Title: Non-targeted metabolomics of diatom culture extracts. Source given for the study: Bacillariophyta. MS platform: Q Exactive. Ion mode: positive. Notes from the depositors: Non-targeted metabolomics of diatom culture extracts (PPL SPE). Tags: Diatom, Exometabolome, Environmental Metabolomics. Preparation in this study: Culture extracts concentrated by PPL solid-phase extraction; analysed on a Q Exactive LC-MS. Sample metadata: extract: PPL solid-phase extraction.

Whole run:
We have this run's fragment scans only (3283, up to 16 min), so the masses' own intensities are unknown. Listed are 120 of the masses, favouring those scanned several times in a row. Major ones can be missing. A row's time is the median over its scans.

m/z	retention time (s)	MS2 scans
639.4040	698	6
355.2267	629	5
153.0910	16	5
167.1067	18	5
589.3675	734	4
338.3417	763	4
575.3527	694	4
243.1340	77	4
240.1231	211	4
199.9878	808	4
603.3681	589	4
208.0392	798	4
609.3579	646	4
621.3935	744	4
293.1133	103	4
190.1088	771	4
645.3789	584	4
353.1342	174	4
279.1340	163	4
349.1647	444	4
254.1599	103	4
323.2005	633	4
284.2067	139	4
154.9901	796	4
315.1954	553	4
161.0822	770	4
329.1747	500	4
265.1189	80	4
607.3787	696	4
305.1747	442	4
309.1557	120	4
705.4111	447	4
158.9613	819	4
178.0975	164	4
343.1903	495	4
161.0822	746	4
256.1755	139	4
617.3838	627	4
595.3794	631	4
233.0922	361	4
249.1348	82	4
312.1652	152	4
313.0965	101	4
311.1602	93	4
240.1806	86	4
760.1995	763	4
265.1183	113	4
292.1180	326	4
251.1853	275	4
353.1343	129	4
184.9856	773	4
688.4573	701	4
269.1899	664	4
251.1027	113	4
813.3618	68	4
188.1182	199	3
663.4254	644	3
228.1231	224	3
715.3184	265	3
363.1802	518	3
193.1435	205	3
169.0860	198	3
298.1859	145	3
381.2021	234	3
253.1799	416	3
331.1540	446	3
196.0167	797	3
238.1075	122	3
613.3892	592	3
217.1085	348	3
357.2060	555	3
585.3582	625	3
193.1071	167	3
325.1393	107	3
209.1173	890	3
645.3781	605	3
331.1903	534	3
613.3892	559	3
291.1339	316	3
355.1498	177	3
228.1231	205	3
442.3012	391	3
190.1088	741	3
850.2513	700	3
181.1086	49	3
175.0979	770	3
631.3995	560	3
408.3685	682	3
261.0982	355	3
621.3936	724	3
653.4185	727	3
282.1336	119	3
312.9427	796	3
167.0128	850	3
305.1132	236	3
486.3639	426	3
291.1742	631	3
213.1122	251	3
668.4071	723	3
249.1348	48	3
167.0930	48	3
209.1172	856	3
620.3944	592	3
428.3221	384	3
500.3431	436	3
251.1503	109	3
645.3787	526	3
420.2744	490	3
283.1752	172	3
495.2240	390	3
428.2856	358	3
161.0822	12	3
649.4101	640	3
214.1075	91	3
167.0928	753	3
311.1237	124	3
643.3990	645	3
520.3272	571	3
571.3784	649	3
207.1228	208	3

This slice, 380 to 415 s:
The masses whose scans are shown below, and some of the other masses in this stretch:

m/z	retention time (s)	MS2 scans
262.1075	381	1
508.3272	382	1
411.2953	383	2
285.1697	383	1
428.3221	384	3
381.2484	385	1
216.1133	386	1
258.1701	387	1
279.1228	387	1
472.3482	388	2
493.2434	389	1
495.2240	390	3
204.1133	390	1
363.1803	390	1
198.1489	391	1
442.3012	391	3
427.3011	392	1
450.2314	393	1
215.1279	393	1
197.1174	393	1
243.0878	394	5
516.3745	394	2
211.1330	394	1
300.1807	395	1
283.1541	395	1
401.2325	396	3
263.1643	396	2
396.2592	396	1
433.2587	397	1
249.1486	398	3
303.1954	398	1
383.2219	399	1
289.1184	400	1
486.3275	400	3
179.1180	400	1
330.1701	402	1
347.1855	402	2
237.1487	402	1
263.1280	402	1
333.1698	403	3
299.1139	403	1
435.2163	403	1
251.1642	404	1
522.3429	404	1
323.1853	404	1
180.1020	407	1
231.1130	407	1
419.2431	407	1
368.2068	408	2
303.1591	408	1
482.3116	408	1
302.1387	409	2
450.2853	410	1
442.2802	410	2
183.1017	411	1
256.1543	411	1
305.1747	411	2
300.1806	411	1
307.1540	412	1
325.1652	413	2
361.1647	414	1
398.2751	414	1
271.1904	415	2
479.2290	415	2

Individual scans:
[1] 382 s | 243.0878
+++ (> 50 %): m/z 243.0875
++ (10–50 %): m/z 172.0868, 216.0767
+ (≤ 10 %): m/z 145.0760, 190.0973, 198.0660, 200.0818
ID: Level 2: lumichrome | C12H10N4O2 | [M+H]+ | c12nc(O)nc(O)c1nc1cc(C)c(C)cc1n2. Class: Pteridines and derivatives.
Peaks:
- 172.0868: C10H10N3+ (loss of C2HNO2)
- 198.0660: C11H8N3O+ (loss of CH3NO)
- 200.0818: C11H10N3O+ (loss of HNCO)
- 216.0767: C11H10N3O2+ (loss of HCN)
- 243.0875: precursor

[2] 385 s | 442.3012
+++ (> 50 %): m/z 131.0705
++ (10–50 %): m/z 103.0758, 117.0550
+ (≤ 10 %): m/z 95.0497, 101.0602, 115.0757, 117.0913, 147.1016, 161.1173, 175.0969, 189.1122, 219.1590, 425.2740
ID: Ion C20H44NO9+, likely [M+NH4]+ of C20H40O9; structure open.
Peaks:
- 103.0758: C5H11O2+
- 117.0550: C5H9O3+
- 117.0913: C6H13O2+
- 131.0705: C6H11O3+
- 161.1173: C8H17O3+

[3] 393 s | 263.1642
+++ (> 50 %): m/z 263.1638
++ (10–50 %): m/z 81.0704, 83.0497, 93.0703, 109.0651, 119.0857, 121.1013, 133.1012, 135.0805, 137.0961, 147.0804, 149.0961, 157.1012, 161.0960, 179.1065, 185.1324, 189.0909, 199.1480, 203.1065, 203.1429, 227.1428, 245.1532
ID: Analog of Rupestonic acid (C=C(C(=O)O)C1CCC(C)C2CC(=O)C(C)=C2C1); mass difference +14.0157, +CH2. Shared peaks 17, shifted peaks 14. Likely C16H22O3, observed as [M+H]+. The scaffold is a hypothesis.
Peaks:
- 81.0704: C6H9+
- 83.0497: C5H7O+
- 93.0703: C7H9+
- 109.0651: C7H9O+
- 119.0857: C9H11+
- 137.0961: C9H13O+
- 147.0804: C10H11O+
- 157.1012: C12H13+
- 161.0960: C11H13O+
- 185.1324: C14H17+ (loss of C2H6O3)
- 189.0909: C12H13O2+ (loss of C4H10O)
- 199.1480: C15H19+ (loss of CH2O2 + H2O)
- 203.1065: C13H15O2+ (loss of C3H8O)
- 203.1429: C14H19O+ (loss of C2H4O2)
- 227.1428: C16H19O+ (loss of 2 H2O)
- 245.1532: C16H21O2+ (loss of H2O)
- 263.1638: precursor

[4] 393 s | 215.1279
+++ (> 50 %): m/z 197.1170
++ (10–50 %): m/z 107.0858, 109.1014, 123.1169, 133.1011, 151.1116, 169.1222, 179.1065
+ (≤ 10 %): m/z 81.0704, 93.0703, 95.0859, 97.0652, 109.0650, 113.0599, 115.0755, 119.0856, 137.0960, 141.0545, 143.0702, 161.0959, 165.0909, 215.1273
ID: Ion C11H19O4+, likely [M+H]+ of C11H18O4; structure open.
Peaks:
- 93.0703: C7H9+
- 95.0859: C7H11+
- 97.0652: C6H9O+
- 107.0858: C8H11+
- 109.0650: C7H9O+
- 109.1014: C8H13+
- 113.0599: C6H9O2+
- 115.0755: C6H11O2+
- 123.1169: C9H15+ (loss of C2H4O4)
- 137.0960: C9H13O+ (loss of C2H6O3)
- 141.0545: C7H9O3+ (loss of C4H10O)
- 143.0702: C7H11O3+ (loss of C4H8O)
- 151.1116: C10H15O+ (loss of CH2O2 + H2O)
- 161.0959: C11H13O+ (loss of 3 H2O)
- 169.1222: C10H17O2+ (loss of CH2O2)
- 179.1065: C11H15O2+ (loss of 2 H2O)
- 197.1170: C11H17O3+ (loss of H2O)
- 215.1273: precursor

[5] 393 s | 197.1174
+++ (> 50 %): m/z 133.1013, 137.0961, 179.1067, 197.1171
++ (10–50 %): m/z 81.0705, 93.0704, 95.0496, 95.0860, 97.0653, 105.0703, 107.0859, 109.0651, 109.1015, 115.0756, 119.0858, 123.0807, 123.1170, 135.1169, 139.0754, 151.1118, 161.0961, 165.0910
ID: Appears at about the same time as scan 4, and the two masses fit one molecule, C11H18O4, as [M+H]+ there and [M+H-H2O]+ here. The ion is then C11H17O3+.
Peaks:
- 81.0705: C6H9+
- 93.0704: C7H9+
- 95.0496: C6H7O+
- 95.0860: C7H11+
- 97.0653: C6H9O+
- 105.0703: C8H9+ (loss of C3H8O3)
- 107.0859: C8H11+ (loss of C3H6O3)
- 109.0651: C7H9O+ (loss of C4H8O2)
- 109.1015: C8H13+ (loss of C3H4O3)
- 115.0756: C6H11O2+ (loss of C5H6O)
- 119.0858: C9H11+ (loss of C2H6O3)
- 123.1170: C9H15+ (loss of C2H2O3)
- 135.1169: C10H15+ (loss of CH2O3)
- 137.0961: C9H13O+ (loss of C2H4O2)
- 139.0754: C8H11O2+ (loss of C3H6O)
- 151.1118: C10H15O+ (loss of CH2O2)
- 161.0961: C11H13O+ (loss of 2 H2O)
- 165.0910: C10H13O2+ (loss of CH4O)
- 179.1067: C11H15O2+ (loss of H2O)
- 197.1171: precursor

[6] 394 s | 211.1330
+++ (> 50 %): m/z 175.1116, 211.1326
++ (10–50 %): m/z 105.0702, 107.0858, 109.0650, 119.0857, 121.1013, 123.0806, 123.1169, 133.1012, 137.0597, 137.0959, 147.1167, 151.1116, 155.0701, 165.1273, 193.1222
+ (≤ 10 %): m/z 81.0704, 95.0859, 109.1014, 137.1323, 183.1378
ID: Ion C12H19O3+, likely [M+H]+ of C12H18O3; structure open.
Peaks:
- 81.0704: C6H9+
- 95.0859: C7H11+
- 105.0702: C8H9+
- 107.0858: C8H11+
- 109.0650: C7H9O+
- 109.1014: C8H13+
- 119.0857: C9H11+ (loss of C3H8O3)
- 123.1169: C9H15+ (loss of C3H4O3)
- 137.0597: C8H9O2+ (loss of C4H10O)
- 137.0959: C9H13O+ (loss of C3H6O2)
- 137.1323: C10H17+ (loss of C2H2O3)
- 147.1167: C11H15+ (loss of CH2O2 + H2O)
- 151.1116: C10H15O+ (loss of C2H4O2)
- 155.0701: C8H11O3+ (loss of C4H8)
- 165.1273: C11H17O+ (loss of CH2O2)
- 175.1116: C12H15O+ (loss of 2 H2O)
- 183.1378: C11H19O2+ (loss of CO)
- 193.1222: C12H17O2+ (loss of H2O)
- 211.1326: precursor

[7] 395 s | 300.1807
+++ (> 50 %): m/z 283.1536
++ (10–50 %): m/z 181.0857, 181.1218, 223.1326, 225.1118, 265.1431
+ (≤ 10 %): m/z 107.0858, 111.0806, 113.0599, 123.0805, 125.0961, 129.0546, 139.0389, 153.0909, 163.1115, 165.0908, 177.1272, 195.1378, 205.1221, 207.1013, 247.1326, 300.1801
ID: Ion C15H26NO5+, likely [M+NH4]+ of C15H22O5; structure open.
Peaks:
- 107.0858: C8H11+
- 111.0806: C7H11O+
- 113.0599: C6H9O2+
- 125.0961: C8H13O+
- 153.0909: C9H13O2+
- 165.0908: C10H13O2+
- 181.0857: C10H13O3+
- 181.1218: C11H17O2+
- 205.1221: C13H17O2+
- 207.1013: C12H15O3+
- 223.1326: C13H19O3+ (loss of C2H7NO2)
- 225.1118: C12H17O4+ (loss of C3H9NO)
- 247.1326: C15H19O3+ (loss of 2 H2O + NH3)
- 265.1431: C15H21O4+ (loss of H2O + NH3)
- 283.1536: C15H23O5+ (loss of NH3)
- 300.1801: precursor

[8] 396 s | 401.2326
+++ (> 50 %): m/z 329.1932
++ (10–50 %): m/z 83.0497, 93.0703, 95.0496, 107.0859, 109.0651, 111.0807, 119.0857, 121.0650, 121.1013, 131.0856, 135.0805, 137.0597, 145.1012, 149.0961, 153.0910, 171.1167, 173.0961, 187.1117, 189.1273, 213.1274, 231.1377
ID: Ion C24H33O5+, likely [M+H]+ of C24H32O5; structure open.
Peaks:
- 83.0497: C5H7O+
- 93.0703: C7H9+
- 95.0496: C6H7O+
- 107.0859: C8H11+
- 109.0651: C7H9O+
- 111.0807: C7H11O+
- 119.0857: C9H11+
- 121.0650: C8H9O+
- 131.0856: C10H11+
- 137.0597: C8H9O2+
- 153.0910: C9H13O2+
- 171.1167: C13H15+
- 173.0961: C12H13O+
- 187.1117: C13H15O+
- 189.1273: C13H17O+
- 213.1274: C15H17O+
- 231.1377: C15H19O2+

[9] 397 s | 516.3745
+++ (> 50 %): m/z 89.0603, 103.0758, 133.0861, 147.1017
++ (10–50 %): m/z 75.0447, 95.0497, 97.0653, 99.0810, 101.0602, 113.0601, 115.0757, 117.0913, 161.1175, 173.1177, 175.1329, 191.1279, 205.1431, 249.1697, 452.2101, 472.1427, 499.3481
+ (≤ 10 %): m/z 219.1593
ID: Ion C24H54NO10+, likely [M+NH4]+ of C24H50O10; structure open. Class: Organooxygen compounds.
Peaks:
- 75.0447: C3H7O2+
- 89.0603: C4H9O2+
- 95.0497: C6H7O+
- 97.0653: C6H9O+
- 99.0810: C6H11O+
- 101.0602: C5H9O2+
- 103.0758: C5H11O2+
- 113.0601: C6H9O2+
- 115.0757: C6H11O2+
- 117.0913: C6H13O2+
- 147.1017: C7H15O3+
- 161.1175: C8H17O3+
- 173.1177: C9H17O3+
- 175.1329: C9H19O3+
- 191.1279: C9H19O4+
- 205.1431: C10H21O4+
- 219.1593: C11H23O4+
- 249.1697: C12H25O5+
- 499.3481: C24H51O10+ (loss of NH3)

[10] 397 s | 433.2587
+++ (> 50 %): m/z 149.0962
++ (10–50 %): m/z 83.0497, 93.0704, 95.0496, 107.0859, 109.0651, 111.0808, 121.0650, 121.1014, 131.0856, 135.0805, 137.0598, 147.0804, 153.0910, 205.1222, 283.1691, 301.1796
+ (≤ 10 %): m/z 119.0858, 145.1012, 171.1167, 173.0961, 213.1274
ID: The ion is C25H37O6+.
Peaks:
- 83.0497: C5H7O+
- 93.0704: C7H9+
- 95.0496: C6H7O+
- 107.0859: C8H11+
- 109.0651: C7H9O+
- 111.0808: C7H11O+
- 119.0858: C9H11+
- 121.0650: C8H9O+
- 131.0856: C10H11+
- 137.0598: C8H9O2+
- 147.0804: C10H11O+
- 153.0910: C9H13O2+
- 171.1167: C13H15+
- 173.0961: C12H13O+
- 205.1222: C13H17O2+
- 213.1274: C15H17O+
- 283.1691: C19H23O2+
- 301.1796: C19H25O3+

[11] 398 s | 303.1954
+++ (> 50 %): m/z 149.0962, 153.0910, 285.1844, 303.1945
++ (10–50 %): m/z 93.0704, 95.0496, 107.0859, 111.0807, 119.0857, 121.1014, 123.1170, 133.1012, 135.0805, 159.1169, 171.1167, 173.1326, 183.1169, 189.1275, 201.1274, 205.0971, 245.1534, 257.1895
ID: The ion is C19H27O3+.
Peaks:
- 93.0704: C7H9+
- 95.0496: C6H7O+
- 107.0859: C8H11+
- 111.0807: C7H11O+
- 119.0857: C9H11+
- 123.1170: C9H15+
- 153.0910: C9H13O2+
- 159.1169: C12H15+
- 171.1167: C13H15+
- 173.1326: C13H17+
- 183.1169: C14H15+
- 189.1275: C13H17O+
- 201.1274: C14H17O+
- 245.1534: C16H21O2+ (loss of C3H6O)
- 257.1895: C18H25O+ (loss of CH2O2)
- 285.1844: C19H25O2+ (loss of H2O)
- 303.1945: precursor

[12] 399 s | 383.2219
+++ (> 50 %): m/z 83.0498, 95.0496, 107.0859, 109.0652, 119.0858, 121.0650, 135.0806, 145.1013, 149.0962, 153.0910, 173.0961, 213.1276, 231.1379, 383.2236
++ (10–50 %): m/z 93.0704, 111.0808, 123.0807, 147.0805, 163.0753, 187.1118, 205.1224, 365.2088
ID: The ion is C24H31O4+.
Peaks:
- 83.0498: C5H7O+
- 93.0704: C7H9+
- 95.0496: C6H7O+
- 107.0859: C8H11+
- 109.0652: C7H9O+
- 111.0808: C7H11O+
- 119.0858: C9H11+
- 121.0650: C8H9O+
- 147.0805: C10H11O+
- 153.0910: C9H13O2+
- 163.0753: C10H11O2+
- 173.0961: C12H13O+
- 187.1118: C13H15O+
- 205.1224: C13H17O2+
- 213.1276: C15H17O+
- 231.1379: C15H19O2+
- 383.2236: precursor

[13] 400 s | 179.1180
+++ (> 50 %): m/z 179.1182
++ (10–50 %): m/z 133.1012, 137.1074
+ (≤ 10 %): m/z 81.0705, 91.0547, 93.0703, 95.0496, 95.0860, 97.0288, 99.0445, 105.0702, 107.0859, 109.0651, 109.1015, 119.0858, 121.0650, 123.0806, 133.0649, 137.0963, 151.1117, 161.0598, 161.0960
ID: The ion is C10H15N2O+.
Peaks:
- 81.0705: C6H9+ (loss of C4H6N2O)
- 91.0547: C7H7+ (loss of C3H8N2O)
- 93.0703: C7H9+ (loss of C3H6N2O)
- 95.0496: C6H7O+ (loss of C4H8N2)
- 95.0860: C7H11+ (loss of C3H4N2O)
- 105.0702: C8H9+ (loss of C2H6N2O)
- 107.0859: C8H11+ (loss of C2H4N2O)
- 109.0651: C7H9O+ (loss of C3H6N2)
- 109.1015: C8H13+ (loss of C2H2N2O)
- 119.0858: C9H11+ (loss of CH4N2O)
- 121.0650: C8H9O+ (loss of C2H6N2)
- 133.0649: C9H9O+ (loss of CH6N2)
- 137.0963: C9H13O+ (loss of CH2N2)
- 137.1074: C8H13N2+ (loss of C2H2O)
- 179.1182: precursor

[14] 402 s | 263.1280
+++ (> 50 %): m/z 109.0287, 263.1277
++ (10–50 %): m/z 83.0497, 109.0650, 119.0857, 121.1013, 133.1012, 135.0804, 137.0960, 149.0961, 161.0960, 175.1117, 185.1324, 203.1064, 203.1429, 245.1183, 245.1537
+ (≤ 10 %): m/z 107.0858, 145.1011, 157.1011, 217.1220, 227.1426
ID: The ion is C15H19O4+.
Peaks:
- 83.0497: C5H7O+
- 107.0858: C8H11+
- 109.0287: C6H5O2+
- 109.0650: C7H9O+
- 119.0857: C9H11+
- 137.0960: C9H13O+
- 157.1011: C12H13+
- 161.0960: C11H13O+
- 175.1117: C12H15O+ (loss of C3H4O3)
- 185.1324: C14H17+ (loss of CH2O4)
- 203.1064: C13H15O2+ (loss of C2H4O2)
- 217.1220: C14H17O2+ (loss of CH2O2)
- 245.1183: C15H17O3+ (loss of H2O)
- 263.1277: precursor

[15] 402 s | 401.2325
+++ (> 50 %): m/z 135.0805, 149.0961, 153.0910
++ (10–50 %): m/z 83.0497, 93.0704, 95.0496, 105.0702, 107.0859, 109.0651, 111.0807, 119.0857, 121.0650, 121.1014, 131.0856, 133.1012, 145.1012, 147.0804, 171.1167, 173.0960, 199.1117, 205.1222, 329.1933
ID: Ion C24H33O5+, likely [M+H]+ of C24H32O5; structure open.
Peaks:
- 83.0497: C5H7O+
- 93.0704: C7H9+
- 95.0496: C6H7O+
- 105.0702: C8H9+
- 107.0859: C8H11+
- 109.0651: C7H9O+
- 111.0807: C7H11O+
- 119.0857: C9H11+
- 121.0650: C8H9O+
- 131.0856: C10H11+
- 147.0804: C10H11O+
- 153.0910: C9H13O2+
- 171.1167: C13H15+
- 173.0960: C12H13O+
- 199.1117: C14H15O+
- 205.1222: C13H17O2+

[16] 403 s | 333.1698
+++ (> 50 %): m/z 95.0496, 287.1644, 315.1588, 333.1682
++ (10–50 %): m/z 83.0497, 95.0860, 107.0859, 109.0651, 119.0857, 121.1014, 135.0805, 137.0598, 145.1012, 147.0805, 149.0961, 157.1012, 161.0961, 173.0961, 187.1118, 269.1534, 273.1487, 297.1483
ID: The ion is C19H25O5+.
Peaks:
- 83.0497: C5H7O+
- 95.0496: C6H7O+
- 95.0860: C7H11+
- 107.0859: C8H11+
- 109.0651: C7H9O+
- 119.0857: C9H11+
- 137.0598: C8H9O2+
- 147.0805: C10H11O+
- 157.1012: C12H13+
- 161.0961: C11H13O+
- 173.0961: C12H13O+
- 187.1118: C13H15O+
- 269.1534: C18H21O2+ (loss of CH2O2 + H2O)
- 273.1487: C17H21O3+ (loss of C2H4O2)
- 287.1644: C18H23O3+ (loss of CH2O2)
- 297.1483: C19H21O3+ (loss of 2 H2O)
- 315.1588: C19H23O4+ (loss of H2O)
- 333.1682: precursor

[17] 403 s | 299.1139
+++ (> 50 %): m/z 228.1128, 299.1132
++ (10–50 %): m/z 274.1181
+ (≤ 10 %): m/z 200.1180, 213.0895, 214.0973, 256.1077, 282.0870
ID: Ion C15H15N4O3+, likely [M+H]+ of C15H14N4O3; structure open.
Peaks:
- 228.1128: C13H14N3O+ (loss of C2HNO2)
- 256.1077: C14H14N3O2+ (loss of HNCO)
- 299.1132: precursor

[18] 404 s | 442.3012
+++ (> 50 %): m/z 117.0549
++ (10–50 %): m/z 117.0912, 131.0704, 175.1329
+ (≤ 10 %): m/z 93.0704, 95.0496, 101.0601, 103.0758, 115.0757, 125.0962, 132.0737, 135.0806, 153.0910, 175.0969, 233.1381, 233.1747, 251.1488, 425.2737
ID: Ion C20H44NO9+, likely [M+NH4]+ of C20H40O9; structure open.
Peaks:
- 103.0758: C5H11O2+
- 117.0549: C5H9O3+
- 117.0912: C6H13O2+
- 131.0704: C6H11O3+
- 175.0969: C8H15O4+
- 175.1329: C9H19O3+

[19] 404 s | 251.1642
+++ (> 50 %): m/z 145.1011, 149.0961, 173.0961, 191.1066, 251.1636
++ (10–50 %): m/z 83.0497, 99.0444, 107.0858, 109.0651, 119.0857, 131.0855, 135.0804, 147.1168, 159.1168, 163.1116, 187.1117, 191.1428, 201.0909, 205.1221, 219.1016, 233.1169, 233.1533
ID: The ion is C15H23O3+.
Peaks:
- 83.0497: C5H7O+
- 99.0444: C5H7O2+
- 107.0858: C8H11+
- 109.0651: C7H9O+
- 119.0857: C9H11+
- 131.0855: C10H11+
- 147.1168: C11H15+
- 159.1168: C12H15+ (loss of C3H8O3)
- 163.1116: C11H15O+ (loss of C4H8O2)
- 173.0961: C12H13O+
- 187.1117: C13H15O+
- 191.1066: C12H15O2+ (loss of C3H8O)
- 191.1428: C13H19O+ (loss of C2H4O2)
- 205.1221: C13H17O2+ (loss of C2H6O)
- 233.1533: C15H21O2+ (loss of H2O)
- 251.1636: precursor

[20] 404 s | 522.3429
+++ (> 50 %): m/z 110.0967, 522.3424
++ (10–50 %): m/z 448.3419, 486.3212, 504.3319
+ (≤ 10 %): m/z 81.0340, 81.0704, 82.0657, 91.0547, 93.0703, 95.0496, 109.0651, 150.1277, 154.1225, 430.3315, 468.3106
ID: The ion is C29H48NO7+.
Peaks:
- 93.0703: C7H9+
- 110.0967: C7H12N+
- 430.3315: C27H44NO3+ (loss of C2H4O4)
- 448.3419: C27H46NO4+ (loss of C2H2O3)
- 486.3212: C29H44NO5+ (loss of 2 H2O)
- 504.3319: C29H46NO6+ (loss of H2O)
- 522.3424: precursor

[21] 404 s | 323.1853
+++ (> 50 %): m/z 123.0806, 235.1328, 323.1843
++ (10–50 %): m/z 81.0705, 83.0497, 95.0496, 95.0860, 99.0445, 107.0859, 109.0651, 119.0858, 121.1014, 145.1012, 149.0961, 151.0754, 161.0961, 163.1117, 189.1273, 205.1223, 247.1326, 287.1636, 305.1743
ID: The ion is C18H27O5+.
Peaks:
- 81.0705: C6H9+
- 83.0497: C5H7O+
- 95.0496: C6H7O+
- 95.0860: C7H11+
- 99.0445: C5H7O2+
- 107.0859: C8H11+
- 109.0651: C7H9O+
- 119.0858: C9H11+
- 151.0754: C9H11O2+
- 161.0961: C11H13O+
- 163.1117: C11H15O+
- 189.1273: C13H17O+
- 205.1223: C13H17O2+
- 235.1328: C14H19O3+ (loss of C4H8O2)
- 247.1326: C15H19O3+ (loss of C3H8O2)
- 287.1636: C18H23O3+ (loss of 2 H2O)
- 305.1743: C18H25O4+ (loss of H2O)
- 323.1843: precursor

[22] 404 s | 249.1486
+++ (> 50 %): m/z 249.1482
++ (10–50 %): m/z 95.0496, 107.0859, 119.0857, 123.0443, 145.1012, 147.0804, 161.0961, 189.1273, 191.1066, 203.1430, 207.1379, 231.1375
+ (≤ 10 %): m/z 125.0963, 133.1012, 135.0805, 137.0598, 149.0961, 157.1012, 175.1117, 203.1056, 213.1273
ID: The ion is C15H21O3+.
Peaks:
- 95.0496: C6H7O+
- 107.0859: C8H11+
- 119.0857: C9H11+
- 123.0443: C7H7O2+
- 125.0963: C8H13O+
- 137.0598: C8H9O2+
- 147.0804: C10H11O+
- 157.1012: C12H13+ (loss of C3H8O3)
- 161.0961: C11H13O+ (loss of C4H8O2)
- 175.1117: C12H15O+ (loss of C3H6O2)
- 189.1273: C13H17O+ (loss of C2H4O2)
- 191.1066: C12H15O2+ (loss of C3H6O)
- 203.1430: C14H19O+ (loss of CH2O2)
- 207.1379: C13H19O2+ (loss of C2H2O)
- 213.1273: C15H17O+ (loss of 2 H2O)
- 231.1375: C15H19O2+ (loss of H2O)
- 249.1482: precursor

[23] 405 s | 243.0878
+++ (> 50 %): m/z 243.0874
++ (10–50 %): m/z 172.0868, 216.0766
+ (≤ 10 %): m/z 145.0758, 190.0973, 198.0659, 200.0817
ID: Putatively lumichrome (C12H10N4O2, [M+H]+): Cc1cc2nc3nc(O)nc(O)c3nc2cc1C No standard was run, so an isomer is possible. Class: Pteridines and derivatives.
Peaks:
- 172.0868: C10H10N3+ (loss of C2HNO2)
- 198.0659: C11H8N3O+ (loss of CH3NO)
- 200.0817: C11H10N3O+ (loss of HNCO)
- 216.0766: C11H10N3O2+ (loss of HCN)
- 243.0874: precursor

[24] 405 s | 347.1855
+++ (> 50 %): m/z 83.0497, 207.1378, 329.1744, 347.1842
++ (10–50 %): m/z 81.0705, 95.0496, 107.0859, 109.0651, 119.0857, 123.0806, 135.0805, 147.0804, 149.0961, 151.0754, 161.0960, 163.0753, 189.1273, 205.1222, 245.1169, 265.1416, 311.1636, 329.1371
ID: The ion is C20H27O5+.
Peaks:
- 81.0705: C6H9+
- 83.0497: C5H7O+
- 95.0496: C6H7O+
- 107.0859: C8H11+
- 109.0651: C7H9O+
- 119.0857: C9H11+
- 147.0804: C10H11O+
- 151.0754: C9H11O2+
- 161.0960: C11H13O+
- 163.0753: C10H11O2+
- 189.1273: C13H17O+
- 205.1222: C13H17O2+
- 207.1378: C13H19O2+
- 245.1169: C15H17O3+
- 311.1636: C20H23O3+ (loss of 2 H2O)
- 329.1744: C20H25O4+ (loss of H2O)
- 347.1842: precursor

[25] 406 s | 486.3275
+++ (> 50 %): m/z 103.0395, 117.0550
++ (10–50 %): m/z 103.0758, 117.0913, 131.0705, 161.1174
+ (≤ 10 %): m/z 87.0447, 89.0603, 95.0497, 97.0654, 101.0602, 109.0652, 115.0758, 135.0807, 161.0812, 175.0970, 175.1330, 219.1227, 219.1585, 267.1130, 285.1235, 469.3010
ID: Ion C22H48NO10+, likely [M+NH4]+ of C22H44O10; structure open. Class: Carboxylic acids and derivatives.
Peaks:
- 87.0447: C4H7O2+
- 89.0603: C4H9O2+
- 101.0602: C5H9O2+
- 103.0395: C4H7O3+
- 103.0758: C5H11O2+
- 115.0758: C6H11O2+
- 117.0550: C5H9O3+
- 117.0913: C6H13O2+
- 131.0705: C6H11O3+
- 161.0812: C7H13O4+
- 161.1174: C8H17O3+
- 175.0970: C8H15O4+
- 175.1330: C9H19O3+
- 219.1227: C10H19O5+
- 219.1585: C11H23O4+

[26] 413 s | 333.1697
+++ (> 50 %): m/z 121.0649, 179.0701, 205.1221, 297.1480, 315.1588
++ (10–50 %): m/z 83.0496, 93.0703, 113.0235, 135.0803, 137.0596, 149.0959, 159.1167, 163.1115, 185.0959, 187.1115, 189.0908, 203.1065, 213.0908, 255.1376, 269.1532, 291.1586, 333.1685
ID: The ion is C19H25O5+.
Peaks:
- 83.0496: C5H7O+
- 93.0703: C7H9+
- 113.0235: C5H5O3+
- 121.0649: C8H9O+
- 137.0596: C8H9O2+
- 159.1167: C12H15+
- 163.1115: C11H15O+
- 179.0701: C10H11O3+
- 185.0959: C13H13O+
- 187.1115: C13H15O+
- 189.0908: C12H13O2+
- 203.1065: C13H15O2+
- 205.1221: C13H17O2+
- 213.0908: C14H13O2+
- 255.1376: C17H19O2+ (loss of C2H6O3)
- 269.1532: C18H21O2+ (loss of CH2O2 + H2O)
- 291.1586: C17H23O4+ (loss of C2H2O)
- 297.1480: C19H21O3+ (loss of 2 H2O)
- 315.1588: C19H23O4+ (loss of H2O)
- 333.1685: precursor

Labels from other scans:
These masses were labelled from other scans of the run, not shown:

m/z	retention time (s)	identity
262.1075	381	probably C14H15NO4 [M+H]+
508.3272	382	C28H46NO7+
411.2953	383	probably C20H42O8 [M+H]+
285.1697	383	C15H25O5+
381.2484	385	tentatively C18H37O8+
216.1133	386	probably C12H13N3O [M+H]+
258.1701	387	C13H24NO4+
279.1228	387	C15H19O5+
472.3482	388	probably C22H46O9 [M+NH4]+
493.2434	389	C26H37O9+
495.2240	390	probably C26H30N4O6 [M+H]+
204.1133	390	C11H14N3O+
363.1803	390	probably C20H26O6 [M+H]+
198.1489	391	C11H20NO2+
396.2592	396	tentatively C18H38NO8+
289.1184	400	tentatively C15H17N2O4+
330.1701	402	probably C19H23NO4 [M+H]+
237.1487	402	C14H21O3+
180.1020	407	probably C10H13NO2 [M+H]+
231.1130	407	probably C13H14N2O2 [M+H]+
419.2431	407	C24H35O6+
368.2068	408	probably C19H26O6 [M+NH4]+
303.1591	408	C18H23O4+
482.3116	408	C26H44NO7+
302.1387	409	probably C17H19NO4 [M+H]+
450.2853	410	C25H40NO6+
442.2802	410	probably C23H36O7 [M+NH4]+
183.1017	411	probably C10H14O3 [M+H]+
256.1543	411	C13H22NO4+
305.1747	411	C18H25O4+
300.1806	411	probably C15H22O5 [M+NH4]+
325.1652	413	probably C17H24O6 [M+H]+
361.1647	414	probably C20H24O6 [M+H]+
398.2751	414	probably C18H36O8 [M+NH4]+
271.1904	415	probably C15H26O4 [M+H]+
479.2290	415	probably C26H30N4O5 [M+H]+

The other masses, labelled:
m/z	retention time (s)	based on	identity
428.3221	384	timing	probably [M+NH4]+ of the molecule that gives 411.2953 (C20H42O8)
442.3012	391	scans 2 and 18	probably C20H40O9 [M+NH4]+
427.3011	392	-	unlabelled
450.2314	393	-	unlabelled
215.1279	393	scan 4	probably C11H18O4 [M+H]+
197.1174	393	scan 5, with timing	probably [M+H-H2O]+ of the molecule that gives 215.1279 (C11H18O4)
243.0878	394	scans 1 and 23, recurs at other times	putatively lumichrome, C12H10N4O2 [M+H]+ (perhaps background, or a peak's tail)
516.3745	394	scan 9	probably C24H50O10 [M+NH4]+
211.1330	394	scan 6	probably C12H18O3 [M+H]+
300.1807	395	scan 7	probably C15H22O5 [M+NH4]+
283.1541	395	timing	probably [M+H]+ of the molecule that gives 300.1807 (C15H22O5)
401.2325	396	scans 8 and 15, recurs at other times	probably C24H32O5 [M+H]+ (perhaps background, or a peak's tail)
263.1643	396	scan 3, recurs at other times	probably C16H22O3 [M+H]+ (perhaps background, or a peak's tail)
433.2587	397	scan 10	C25H37O6+
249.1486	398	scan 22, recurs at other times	C15H21O3+ (perhaps background, or a peak's tail)
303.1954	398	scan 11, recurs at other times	C19H27O3+ (perhaps background, or a peak's tail)
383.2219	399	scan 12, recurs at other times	C24H31O4+ (perhaps background, or a peak's tail)
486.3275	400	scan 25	probably C22H44O10 [M+NH4]+
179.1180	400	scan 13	C10H15N2O+
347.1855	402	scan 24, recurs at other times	C20H27O5+ (perhaps background, or a peak's tail)
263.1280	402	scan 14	C15H19O4+
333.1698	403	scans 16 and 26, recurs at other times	C19H25O5+ (perhaps background, or a peak's tail)
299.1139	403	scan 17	probably C15H14N4O3 [M+H]+
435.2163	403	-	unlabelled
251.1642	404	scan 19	C15H23O3+
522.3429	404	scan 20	C29H48NO7+
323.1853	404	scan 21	C18H27O5+
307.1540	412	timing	probably [M+H-H2O]+ of the molecule that gives 325.1652 (C17H24O6)

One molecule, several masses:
- At 383 s, 2 masses probably come from one molecule, C20H42O8: 411.2953 [M+H]+ and 428.3221 [M+NH4]+.
- At 393 s, 2 masses probably come from one molecule, C11H18O4: 215.1279 [M+H]+ and 197.1174 [M+H-H2O]+.
- At 395 s, 2 masses probably come from one molecule, C15H22O5: 300.1807 [M+NH4]+ and 283.1541 [M+H]+.
- At 413 s, 2 masses probably come from one molecule, C17H24O6: 325.1652 [M+H]+ and 307.1540 [M+H-H2O]+.